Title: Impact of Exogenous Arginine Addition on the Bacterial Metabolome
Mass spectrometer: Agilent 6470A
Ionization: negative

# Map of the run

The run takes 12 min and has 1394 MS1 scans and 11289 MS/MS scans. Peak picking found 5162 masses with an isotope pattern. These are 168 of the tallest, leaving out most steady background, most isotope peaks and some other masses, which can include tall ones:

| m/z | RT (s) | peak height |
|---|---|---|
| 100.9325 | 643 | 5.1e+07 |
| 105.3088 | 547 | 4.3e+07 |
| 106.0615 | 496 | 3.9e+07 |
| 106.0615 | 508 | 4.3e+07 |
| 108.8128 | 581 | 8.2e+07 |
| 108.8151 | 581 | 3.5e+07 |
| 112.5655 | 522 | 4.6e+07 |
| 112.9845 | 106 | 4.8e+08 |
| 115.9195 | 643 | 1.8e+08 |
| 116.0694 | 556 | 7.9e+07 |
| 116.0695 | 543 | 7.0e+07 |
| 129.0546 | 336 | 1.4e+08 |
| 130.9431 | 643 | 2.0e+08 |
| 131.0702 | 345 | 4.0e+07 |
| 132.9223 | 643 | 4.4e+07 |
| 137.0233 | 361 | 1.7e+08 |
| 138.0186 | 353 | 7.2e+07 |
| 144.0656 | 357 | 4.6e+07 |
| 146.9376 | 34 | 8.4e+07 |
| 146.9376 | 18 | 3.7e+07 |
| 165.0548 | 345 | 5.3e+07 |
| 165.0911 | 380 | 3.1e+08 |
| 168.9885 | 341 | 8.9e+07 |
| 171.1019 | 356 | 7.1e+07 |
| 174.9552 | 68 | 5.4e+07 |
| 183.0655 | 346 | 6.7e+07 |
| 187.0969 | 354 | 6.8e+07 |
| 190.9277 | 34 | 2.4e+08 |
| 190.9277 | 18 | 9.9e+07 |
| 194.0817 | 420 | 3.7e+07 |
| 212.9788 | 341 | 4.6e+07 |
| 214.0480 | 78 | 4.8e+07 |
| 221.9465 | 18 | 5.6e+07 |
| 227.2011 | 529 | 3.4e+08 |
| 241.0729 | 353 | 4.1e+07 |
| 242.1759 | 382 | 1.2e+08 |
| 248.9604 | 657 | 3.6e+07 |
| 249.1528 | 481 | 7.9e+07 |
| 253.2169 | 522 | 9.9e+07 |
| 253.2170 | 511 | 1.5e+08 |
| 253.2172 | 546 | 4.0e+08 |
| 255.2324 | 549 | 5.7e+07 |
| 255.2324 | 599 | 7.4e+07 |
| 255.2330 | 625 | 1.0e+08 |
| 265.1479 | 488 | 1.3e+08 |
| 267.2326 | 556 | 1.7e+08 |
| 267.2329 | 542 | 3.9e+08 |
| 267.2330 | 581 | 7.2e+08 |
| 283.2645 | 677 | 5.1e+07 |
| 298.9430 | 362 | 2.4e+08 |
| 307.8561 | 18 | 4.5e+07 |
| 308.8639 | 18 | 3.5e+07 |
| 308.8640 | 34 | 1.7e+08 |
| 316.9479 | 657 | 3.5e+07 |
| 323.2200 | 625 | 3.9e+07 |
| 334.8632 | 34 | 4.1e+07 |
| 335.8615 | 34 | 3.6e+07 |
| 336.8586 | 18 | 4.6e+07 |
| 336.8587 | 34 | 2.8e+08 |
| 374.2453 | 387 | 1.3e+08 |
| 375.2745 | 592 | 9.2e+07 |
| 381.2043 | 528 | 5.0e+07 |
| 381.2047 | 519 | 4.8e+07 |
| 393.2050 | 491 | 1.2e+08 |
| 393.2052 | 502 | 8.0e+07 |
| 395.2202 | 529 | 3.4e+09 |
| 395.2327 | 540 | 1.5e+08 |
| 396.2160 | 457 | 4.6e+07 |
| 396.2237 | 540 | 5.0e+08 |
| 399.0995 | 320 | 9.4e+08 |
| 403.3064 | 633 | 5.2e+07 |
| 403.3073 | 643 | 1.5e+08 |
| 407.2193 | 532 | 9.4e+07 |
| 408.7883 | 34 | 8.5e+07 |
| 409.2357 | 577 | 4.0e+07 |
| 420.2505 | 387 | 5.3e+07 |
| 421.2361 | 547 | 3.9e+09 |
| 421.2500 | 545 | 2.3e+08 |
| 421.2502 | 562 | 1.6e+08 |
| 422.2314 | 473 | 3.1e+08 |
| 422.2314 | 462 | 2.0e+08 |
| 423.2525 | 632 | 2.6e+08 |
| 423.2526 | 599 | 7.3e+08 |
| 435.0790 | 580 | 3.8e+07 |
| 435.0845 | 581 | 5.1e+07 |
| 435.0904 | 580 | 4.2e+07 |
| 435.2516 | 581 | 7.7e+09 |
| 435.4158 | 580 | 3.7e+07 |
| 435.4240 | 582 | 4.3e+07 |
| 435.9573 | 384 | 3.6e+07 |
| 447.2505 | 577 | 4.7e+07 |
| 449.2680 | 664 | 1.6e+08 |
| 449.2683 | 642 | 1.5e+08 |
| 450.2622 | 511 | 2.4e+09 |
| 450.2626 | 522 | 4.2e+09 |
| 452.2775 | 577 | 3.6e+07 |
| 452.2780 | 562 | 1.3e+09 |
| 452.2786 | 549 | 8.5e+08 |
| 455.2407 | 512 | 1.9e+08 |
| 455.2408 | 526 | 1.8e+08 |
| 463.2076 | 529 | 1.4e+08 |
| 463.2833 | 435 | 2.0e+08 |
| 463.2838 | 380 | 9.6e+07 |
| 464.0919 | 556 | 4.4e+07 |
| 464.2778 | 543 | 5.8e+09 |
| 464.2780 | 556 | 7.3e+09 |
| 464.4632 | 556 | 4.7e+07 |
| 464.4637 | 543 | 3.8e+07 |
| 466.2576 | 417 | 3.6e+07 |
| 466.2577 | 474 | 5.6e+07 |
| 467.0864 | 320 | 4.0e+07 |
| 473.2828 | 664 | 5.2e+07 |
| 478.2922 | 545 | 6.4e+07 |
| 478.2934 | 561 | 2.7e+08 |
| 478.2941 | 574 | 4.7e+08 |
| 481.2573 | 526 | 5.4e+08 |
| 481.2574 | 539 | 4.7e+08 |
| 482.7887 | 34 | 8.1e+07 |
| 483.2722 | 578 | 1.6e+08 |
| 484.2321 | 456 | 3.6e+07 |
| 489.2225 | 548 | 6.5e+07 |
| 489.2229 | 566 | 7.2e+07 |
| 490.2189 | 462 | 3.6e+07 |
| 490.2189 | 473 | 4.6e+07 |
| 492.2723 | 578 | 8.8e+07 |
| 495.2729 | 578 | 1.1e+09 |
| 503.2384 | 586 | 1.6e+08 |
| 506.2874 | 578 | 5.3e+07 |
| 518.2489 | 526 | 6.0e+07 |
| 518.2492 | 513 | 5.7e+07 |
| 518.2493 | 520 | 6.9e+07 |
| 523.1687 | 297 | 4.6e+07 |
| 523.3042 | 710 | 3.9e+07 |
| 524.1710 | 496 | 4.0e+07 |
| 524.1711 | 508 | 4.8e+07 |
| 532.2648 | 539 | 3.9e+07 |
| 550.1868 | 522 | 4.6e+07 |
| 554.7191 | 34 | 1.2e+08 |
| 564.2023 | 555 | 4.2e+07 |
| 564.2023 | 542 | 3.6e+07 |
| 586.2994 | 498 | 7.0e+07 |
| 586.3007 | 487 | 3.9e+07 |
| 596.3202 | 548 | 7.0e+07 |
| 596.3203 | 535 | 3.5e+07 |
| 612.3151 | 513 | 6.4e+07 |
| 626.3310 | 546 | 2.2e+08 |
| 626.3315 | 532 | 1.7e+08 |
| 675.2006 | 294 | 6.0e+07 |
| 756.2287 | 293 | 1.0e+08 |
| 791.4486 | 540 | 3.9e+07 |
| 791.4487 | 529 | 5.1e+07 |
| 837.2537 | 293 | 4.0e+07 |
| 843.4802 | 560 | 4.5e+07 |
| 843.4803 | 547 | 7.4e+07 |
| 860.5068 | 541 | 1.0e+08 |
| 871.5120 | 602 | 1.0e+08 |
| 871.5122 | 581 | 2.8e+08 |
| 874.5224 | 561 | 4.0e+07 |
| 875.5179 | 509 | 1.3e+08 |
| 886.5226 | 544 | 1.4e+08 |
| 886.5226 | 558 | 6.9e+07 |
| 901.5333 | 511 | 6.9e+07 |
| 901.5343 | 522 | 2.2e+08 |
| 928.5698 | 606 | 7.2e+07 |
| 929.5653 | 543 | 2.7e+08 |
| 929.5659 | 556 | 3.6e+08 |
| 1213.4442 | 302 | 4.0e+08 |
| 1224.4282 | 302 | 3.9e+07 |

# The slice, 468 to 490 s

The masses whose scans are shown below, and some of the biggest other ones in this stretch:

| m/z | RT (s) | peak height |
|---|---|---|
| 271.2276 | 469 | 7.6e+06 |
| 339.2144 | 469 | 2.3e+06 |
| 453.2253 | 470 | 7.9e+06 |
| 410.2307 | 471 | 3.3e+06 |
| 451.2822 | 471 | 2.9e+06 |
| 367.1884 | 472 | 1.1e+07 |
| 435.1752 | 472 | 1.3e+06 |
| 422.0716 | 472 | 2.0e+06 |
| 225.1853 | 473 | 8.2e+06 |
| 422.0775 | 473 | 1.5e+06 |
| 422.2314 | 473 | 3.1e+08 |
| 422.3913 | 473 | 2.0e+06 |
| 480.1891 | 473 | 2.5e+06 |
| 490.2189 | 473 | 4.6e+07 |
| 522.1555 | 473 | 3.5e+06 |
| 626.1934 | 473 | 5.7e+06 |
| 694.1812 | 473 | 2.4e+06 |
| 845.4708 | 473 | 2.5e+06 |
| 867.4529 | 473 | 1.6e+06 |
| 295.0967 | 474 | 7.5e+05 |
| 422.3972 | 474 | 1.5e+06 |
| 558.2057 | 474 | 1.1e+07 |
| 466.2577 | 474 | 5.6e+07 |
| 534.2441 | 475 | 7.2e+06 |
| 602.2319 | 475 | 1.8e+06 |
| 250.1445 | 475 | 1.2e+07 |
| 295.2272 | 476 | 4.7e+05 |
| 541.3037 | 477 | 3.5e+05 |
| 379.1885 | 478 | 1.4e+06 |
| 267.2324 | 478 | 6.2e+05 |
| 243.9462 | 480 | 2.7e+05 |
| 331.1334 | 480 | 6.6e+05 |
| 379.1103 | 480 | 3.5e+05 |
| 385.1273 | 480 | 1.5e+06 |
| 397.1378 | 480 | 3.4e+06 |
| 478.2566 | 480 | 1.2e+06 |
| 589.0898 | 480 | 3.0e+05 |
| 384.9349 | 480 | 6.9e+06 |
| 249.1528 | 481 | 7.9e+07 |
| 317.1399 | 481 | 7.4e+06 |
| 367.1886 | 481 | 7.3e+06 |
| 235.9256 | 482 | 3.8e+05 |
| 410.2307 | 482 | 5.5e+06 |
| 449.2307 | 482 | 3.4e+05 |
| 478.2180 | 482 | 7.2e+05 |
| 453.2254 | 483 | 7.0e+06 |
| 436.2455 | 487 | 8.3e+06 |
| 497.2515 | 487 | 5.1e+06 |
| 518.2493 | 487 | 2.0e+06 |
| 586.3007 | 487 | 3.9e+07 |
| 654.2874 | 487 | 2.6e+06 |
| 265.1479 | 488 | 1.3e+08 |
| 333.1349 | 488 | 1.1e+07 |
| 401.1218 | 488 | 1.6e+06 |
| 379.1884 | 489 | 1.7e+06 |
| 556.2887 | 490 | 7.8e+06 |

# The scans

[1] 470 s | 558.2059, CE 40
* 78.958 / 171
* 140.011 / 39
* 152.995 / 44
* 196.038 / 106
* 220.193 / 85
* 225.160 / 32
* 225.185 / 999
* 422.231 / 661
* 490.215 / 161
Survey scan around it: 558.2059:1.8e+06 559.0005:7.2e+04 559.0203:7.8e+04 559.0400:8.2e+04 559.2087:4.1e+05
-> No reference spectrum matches. Ranked ion formulas (unconfirmed): C20H37N3O13P-, score 0.09.

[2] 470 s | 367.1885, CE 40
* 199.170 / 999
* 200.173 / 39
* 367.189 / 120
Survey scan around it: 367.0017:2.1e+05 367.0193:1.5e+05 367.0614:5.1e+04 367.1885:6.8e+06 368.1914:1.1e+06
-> C16H32O7P-; most likely C16H33O7P as [M-H]-. No structure assigned. Confidence 0.97.
Possible structures for C16H33O7P [M-H]- (probability):
CCCCCCCCCCCC(=O)OCC(O)COP(=O)(O)OC (in silico) (0.14)
(2-methoxy-3-phosphonooxypropyl) dodecanoate, CCCCCCCCCCCC(=O)OCC(COP(=O)(O)O)OC (0.08)
CCCCCCCCCCCC(=O)OC(CO)COP(=O)(O)OC (in silico) (0.05)
none of these (0.73)

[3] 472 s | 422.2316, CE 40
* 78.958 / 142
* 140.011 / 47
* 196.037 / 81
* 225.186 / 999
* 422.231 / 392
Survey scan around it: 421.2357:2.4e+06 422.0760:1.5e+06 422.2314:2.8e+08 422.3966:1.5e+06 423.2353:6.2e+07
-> LPE 14:1, C19H38NO7P, [M-H]-; lysophosphatidylethanolamine by its class-specific fragments.

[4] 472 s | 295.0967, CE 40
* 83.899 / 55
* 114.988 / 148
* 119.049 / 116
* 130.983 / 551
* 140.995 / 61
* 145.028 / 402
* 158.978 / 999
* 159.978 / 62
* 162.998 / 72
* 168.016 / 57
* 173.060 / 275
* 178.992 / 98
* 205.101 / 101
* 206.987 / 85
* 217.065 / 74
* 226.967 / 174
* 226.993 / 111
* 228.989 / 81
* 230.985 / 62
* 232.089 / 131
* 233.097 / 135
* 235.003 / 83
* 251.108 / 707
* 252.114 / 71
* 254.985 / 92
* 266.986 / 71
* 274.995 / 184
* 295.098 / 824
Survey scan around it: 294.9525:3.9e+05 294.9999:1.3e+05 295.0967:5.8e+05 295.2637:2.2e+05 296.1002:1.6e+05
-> Best ion formula, uncertain: C18H15O4-. The spectrum may be mixed.

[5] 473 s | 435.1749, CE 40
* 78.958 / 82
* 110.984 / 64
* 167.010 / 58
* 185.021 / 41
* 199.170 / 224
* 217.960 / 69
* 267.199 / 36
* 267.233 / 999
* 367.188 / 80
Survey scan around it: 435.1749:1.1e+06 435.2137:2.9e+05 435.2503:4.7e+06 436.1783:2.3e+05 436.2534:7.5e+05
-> Elutes with scan 2, and the two masses fit one molecule, C16H33O7P, as [M-H]- there and [M-H+HCOONa]- here. The ion is then C17H33NaO9P-.

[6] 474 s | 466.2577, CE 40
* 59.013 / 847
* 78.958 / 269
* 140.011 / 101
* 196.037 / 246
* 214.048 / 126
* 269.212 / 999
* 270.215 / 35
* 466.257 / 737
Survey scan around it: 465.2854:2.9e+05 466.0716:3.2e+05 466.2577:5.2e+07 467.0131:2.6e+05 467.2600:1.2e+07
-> Assigned ions: 269.212 C16H29O3-, 196.037 C5H11NO5P-, 78.958 O3P-, 59.013 C2H3O2-. The ion is C21H41NO8P-. Confidence 0.98.

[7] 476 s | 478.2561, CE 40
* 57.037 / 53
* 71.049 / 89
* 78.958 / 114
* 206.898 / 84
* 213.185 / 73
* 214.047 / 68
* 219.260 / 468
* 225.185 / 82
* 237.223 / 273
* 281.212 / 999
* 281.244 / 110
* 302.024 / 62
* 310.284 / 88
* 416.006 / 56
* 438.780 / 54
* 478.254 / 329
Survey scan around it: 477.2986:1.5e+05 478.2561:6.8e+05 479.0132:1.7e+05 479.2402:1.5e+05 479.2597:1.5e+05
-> Likely the lipid PE 17:1 (C22H42NO8P, [M-H]-). This scan alone may not settle the call. Confidence 0.83.

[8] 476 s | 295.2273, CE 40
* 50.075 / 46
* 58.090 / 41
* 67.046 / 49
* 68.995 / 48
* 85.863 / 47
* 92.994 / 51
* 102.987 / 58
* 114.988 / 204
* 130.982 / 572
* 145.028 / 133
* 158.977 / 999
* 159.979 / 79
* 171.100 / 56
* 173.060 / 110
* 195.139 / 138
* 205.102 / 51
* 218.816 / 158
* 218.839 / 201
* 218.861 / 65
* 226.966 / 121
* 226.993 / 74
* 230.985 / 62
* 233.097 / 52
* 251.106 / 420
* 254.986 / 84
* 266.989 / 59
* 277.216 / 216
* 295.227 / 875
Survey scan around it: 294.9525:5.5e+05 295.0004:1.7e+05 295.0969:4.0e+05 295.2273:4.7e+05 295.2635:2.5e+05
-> Best ion formula, uncertain: C18H31O3-. The call may need more than this one scan. The spectrum may be mixed.

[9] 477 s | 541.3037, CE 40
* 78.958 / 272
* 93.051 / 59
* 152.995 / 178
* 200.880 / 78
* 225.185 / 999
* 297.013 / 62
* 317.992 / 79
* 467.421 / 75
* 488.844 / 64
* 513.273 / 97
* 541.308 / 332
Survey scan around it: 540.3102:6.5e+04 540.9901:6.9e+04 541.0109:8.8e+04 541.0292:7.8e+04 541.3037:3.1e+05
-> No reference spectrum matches. Ranked ion formulas (unconfirmed): C27H46N2O7P-, score 0.09.

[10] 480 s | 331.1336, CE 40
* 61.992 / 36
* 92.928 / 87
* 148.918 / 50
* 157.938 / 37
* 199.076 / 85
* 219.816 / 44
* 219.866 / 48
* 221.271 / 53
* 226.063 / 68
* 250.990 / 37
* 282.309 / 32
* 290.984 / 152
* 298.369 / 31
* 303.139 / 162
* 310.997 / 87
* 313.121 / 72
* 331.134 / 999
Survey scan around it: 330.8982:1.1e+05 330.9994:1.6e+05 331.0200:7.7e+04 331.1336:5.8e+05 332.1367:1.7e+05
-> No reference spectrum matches. No confident formula. Mass differences fit H2O to 313.121, CO to 303.139.

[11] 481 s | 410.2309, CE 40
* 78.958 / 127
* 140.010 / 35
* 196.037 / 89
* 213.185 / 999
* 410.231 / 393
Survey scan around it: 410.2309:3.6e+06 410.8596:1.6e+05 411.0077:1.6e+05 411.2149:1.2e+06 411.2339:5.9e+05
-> lysophosphatidylethanolamine; LPE 13:0; C18H38NO7P; [M-H]-.

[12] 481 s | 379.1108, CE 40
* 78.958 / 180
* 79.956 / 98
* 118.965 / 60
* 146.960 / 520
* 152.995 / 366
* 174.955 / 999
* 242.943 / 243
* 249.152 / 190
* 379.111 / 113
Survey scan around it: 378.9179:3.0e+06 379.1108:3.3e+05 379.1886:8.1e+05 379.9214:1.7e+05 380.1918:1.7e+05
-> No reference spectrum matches. Ranked ion formulas (unconfirmed): C10H24N2O11P-, score 0.11. The spectrum may be mixed.

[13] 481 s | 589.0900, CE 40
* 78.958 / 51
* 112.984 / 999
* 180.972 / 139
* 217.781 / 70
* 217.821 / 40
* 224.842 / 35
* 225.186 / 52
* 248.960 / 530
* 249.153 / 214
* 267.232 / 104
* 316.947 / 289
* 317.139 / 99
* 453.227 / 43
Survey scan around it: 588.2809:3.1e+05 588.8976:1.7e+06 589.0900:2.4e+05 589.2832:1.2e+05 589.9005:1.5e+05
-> Reads as inorganic or metal-containing ion. Confidence 0.80. The spectrum may be mixed.

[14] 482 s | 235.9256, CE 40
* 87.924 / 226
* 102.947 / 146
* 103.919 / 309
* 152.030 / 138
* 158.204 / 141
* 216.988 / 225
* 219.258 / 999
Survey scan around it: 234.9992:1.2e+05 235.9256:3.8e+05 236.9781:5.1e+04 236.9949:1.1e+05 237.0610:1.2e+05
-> Reads as inorganic or metal-containing ion. This scan alone may not settle the call. Confidence 0.78.

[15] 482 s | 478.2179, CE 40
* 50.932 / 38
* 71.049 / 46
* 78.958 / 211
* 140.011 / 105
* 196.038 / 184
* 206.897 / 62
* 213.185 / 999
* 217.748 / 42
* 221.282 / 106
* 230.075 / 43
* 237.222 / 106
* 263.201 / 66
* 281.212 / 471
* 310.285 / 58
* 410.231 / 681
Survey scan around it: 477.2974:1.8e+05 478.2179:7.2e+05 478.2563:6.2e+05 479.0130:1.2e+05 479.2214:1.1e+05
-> Elutes with scan 11, and together they fit one molecule, C18H38NO7P, as [M-H]- there and [M-H+HCOONa]- here. That would make the ion C19H38NNaO9P-.

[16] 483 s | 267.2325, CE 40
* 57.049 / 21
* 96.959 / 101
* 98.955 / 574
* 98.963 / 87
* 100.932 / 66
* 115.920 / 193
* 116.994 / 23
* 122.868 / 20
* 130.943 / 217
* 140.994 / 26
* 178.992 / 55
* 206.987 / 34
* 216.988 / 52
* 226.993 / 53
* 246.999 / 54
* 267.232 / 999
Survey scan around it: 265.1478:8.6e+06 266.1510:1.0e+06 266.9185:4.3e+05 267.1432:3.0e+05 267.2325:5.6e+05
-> The ion is C17H31O2-. This scan alone may not settle the call. The spectrum may be mixed.

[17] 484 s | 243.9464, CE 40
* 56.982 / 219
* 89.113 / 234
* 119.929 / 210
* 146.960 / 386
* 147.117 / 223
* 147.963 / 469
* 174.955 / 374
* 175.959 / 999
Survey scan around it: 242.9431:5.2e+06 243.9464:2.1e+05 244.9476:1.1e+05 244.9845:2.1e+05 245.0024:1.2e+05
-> Reads as inorganic or metal-containing ion. Confidence 0.80.

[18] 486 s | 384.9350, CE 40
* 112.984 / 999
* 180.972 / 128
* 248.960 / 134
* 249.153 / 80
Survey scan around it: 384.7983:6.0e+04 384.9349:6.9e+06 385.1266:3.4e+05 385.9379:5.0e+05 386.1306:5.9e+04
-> Probably not a sample metabolite as such: salt cluster ion, C6O6F9Na2-. Confidence 0.96.

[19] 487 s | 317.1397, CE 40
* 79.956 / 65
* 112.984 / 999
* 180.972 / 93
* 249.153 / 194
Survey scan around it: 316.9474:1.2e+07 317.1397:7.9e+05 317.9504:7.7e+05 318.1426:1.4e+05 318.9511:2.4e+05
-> [M-H+HCOONa]- of C12H26O3S; a weak lead is 1-dodecanesulfonic acid, CCCCCCCCCCCCS(=O)(=O)O or something close to it. Confidence 0.68. Likely class: Organic sulfonic acids and derivatives. This ion alone may not settle the call. The spectrum may be mixed.

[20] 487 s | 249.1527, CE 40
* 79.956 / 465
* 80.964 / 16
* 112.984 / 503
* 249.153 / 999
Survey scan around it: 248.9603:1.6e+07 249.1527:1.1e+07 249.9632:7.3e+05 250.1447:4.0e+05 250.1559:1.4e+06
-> Elutes with scan 19, and the two masses fit one molecule, C12H26O3S, as [M-H+HCOONa]- there and [M-H]- here. That would make the ion C12H25O3S-.

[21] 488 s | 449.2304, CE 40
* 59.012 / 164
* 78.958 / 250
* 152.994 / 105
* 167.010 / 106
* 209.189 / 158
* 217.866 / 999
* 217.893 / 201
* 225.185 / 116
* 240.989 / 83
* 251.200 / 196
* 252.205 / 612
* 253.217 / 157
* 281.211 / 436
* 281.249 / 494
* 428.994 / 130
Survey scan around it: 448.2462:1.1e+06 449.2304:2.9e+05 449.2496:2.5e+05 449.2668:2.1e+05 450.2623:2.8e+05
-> Best ion formula, uncertain: C21H38O8P-. This ion alone may not settle the call. Confidence 0.54. The spectrum may be mixed.

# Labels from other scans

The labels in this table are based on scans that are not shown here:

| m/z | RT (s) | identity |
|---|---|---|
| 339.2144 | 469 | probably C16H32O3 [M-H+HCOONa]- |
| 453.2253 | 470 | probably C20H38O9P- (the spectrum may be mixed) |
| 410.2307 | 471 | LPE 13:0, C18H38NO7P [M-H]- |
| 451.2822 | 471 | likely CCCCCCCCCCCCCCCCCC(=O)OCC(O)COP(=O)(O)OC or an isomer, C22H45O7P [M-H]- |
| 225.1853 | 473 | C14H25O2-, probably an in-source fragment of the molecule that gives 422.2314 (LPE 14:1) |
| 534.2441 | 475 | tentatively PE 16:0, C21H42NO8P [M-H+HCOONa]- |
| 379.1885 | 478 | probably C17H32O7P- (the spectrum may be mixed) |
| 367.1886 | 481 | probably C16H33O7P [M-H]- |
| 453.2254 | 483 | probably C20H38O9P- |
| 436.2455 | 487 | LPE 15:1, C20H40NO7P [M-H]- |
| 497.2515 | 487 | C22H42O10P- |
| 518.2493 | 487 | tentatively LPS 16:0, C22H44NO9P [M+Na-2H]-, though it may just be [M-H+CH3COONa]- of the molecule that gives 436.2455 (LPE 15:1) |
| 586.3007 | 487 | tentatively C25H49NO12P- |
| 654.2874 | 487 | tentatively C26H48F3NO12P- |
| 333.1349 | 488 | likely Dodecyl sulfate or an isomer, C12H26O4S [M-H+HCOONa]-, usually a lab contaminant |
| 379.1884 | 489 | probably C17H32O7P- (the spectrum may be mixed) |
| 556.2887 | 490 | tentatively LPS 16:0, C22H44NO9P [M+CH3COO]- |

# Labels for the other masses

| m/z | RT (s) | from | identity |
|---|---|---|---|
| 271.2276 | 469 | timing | probably [M-H]- of the molecule that gives 339.2144 (C16H32O3) |
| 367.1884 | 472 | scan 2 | probably C16H33O7P [M-H]- |
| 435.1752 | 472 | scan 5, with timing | probably [M-H+HCOONa]- of the molecule that gives 367.1884 (C16H33O7P) |
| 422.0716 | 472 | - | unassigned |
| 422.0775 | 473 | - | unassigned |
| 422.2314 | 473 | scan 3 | LPE 14:1, C19H38NO7P [M-H]- |
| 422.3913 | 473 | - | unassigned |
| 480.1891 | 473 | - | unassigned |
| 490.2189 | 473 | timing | probably [M-H+HCOONa]- of the molecule that gives 422.2314 (LPE 14:1) |
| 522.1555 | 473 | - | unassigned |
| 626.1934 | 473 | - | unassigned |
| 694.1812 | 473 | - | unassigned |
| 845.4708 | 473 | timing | probably [2M-H]- of the molecule that gives 422.2314 (LPE 14:1) |
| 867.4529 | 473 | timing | probably [2M+Na-2H]- of the molecule that gives 422.2314 (LPE 14:1) |
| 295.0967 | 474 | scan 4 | tentatively C18H15O4- (the spectrum may be mixed) |
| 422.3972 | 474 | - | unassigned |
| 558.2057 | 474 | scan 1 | unassigned |
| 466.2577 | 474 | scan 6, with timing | probably [M-H]- of the molecule that gives 534.2441 (tentatively PE 16:0) |
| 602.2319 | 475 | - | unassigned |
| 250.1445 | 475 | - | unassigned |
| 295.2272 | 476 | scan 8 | tentatively C18H31O3- (the spectrum may be mixed) |
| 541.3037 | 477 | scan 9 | unassigned |
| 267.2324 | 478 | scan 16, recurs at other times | probably C17H31O2- (the spectrum may be mixed) (perhaps background, or a peak's tail) |
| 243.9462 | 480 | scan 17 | probably an inorganic or metal-containing ion |
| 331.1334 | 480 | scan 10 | unassigned |
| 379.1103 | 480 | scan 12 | unassigned |
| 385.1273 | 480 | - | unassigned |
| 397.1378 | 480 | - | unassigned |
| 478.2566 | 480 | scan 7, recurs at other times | likely PE 17:1, C22H42NO8P [M-H]- (perhaps background, or a peak's tail) |
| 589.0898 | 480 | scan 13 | probably an inorganic or metal-containing ion |
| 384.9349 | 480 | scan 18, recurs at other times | probably a salt cluster ion (perhaps background, or a peak's tail) |
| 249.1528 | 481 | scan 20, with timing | probably [M-H]- of the molecule that gives 317.1399 (tentatively 1-dodecanesulfonic acid or an isomer), usually a lab contaminant |
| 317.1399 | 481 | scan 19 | tentatively 1-dodecanesulfonic acid or an isomer, C12H26O3S [M-H+HCOONa]- (the spectrum may be mixed), usually a lab contaminant |
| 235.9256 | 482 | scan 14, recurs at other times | probably an inorganic or metal-containing ion (perhaps background, or a peak's tail) |
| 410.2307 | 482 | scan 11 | LPE 13:0, C18H38NO7P [M-H]- |
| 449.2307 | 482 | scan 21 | tentatively C21H38O8P- (the spectrum may be mixed) |
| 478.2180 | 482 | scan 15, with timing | probably [M-H+HCOONa]- of the molecule that gives 410.2307 (LPE 13:0) |
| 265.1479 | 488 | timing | probably [M-H]- of the molecule that gives 333.1349 (likely Dodecyl sulfate or an isomer), usually a lab contaminant |
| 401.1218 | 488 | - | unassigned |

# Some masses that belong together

- At 469 s, 2 masses probably come from one molecule, C16H32O3: 339.2144 [M-H+HCOONa]- and 271.2276 [M-H]-.
- At 472 s, 2 masses probably come from one molecule, C16H33O7P: 367.1884 [M-H]- and 435.1752 [M-H+HCOONa]-.
- At 473 s, 5 masses probably come from one molecule, LPE 14:1 (C19H38NO7P): 422.2314 [M-H]-, 490.2189 [M-H+HCOONa]-, 845.4708 [2M-H]-, 867.4529 [2M+Na-2H]- and 225.1853 fragment.
- At 475 s, 2 masses probably come from one molecule, tentatively PE 16:0 (C21H42NO8P): 534.2441 [M-H+HCOONa]- and 466.2577 [M-H]-.
- At 481 s, 2 masses probably come from one molecule, tentatively 1-dodecanesulfonic acid or an isomer (C12H26O3S), usually a lab contaminant: 317.1399 [M-H+HCOONa]- and 249.1528 [M-H]-.
- At 482 s, 2 masses probably come from one molecule, LPE 13:0 (C18H38NO7P): 410.2307 [M-H]- and 478.2180 [M-H+HCOONa]-.
- At 488 s, 2 masses probably come from one molecule, likely Dodecyl sulfate or an isomer (C12H26O4S), usually a lab contaminant: 333.1349 [M-H+HCOONa]- and 265.1479 [M-H]-.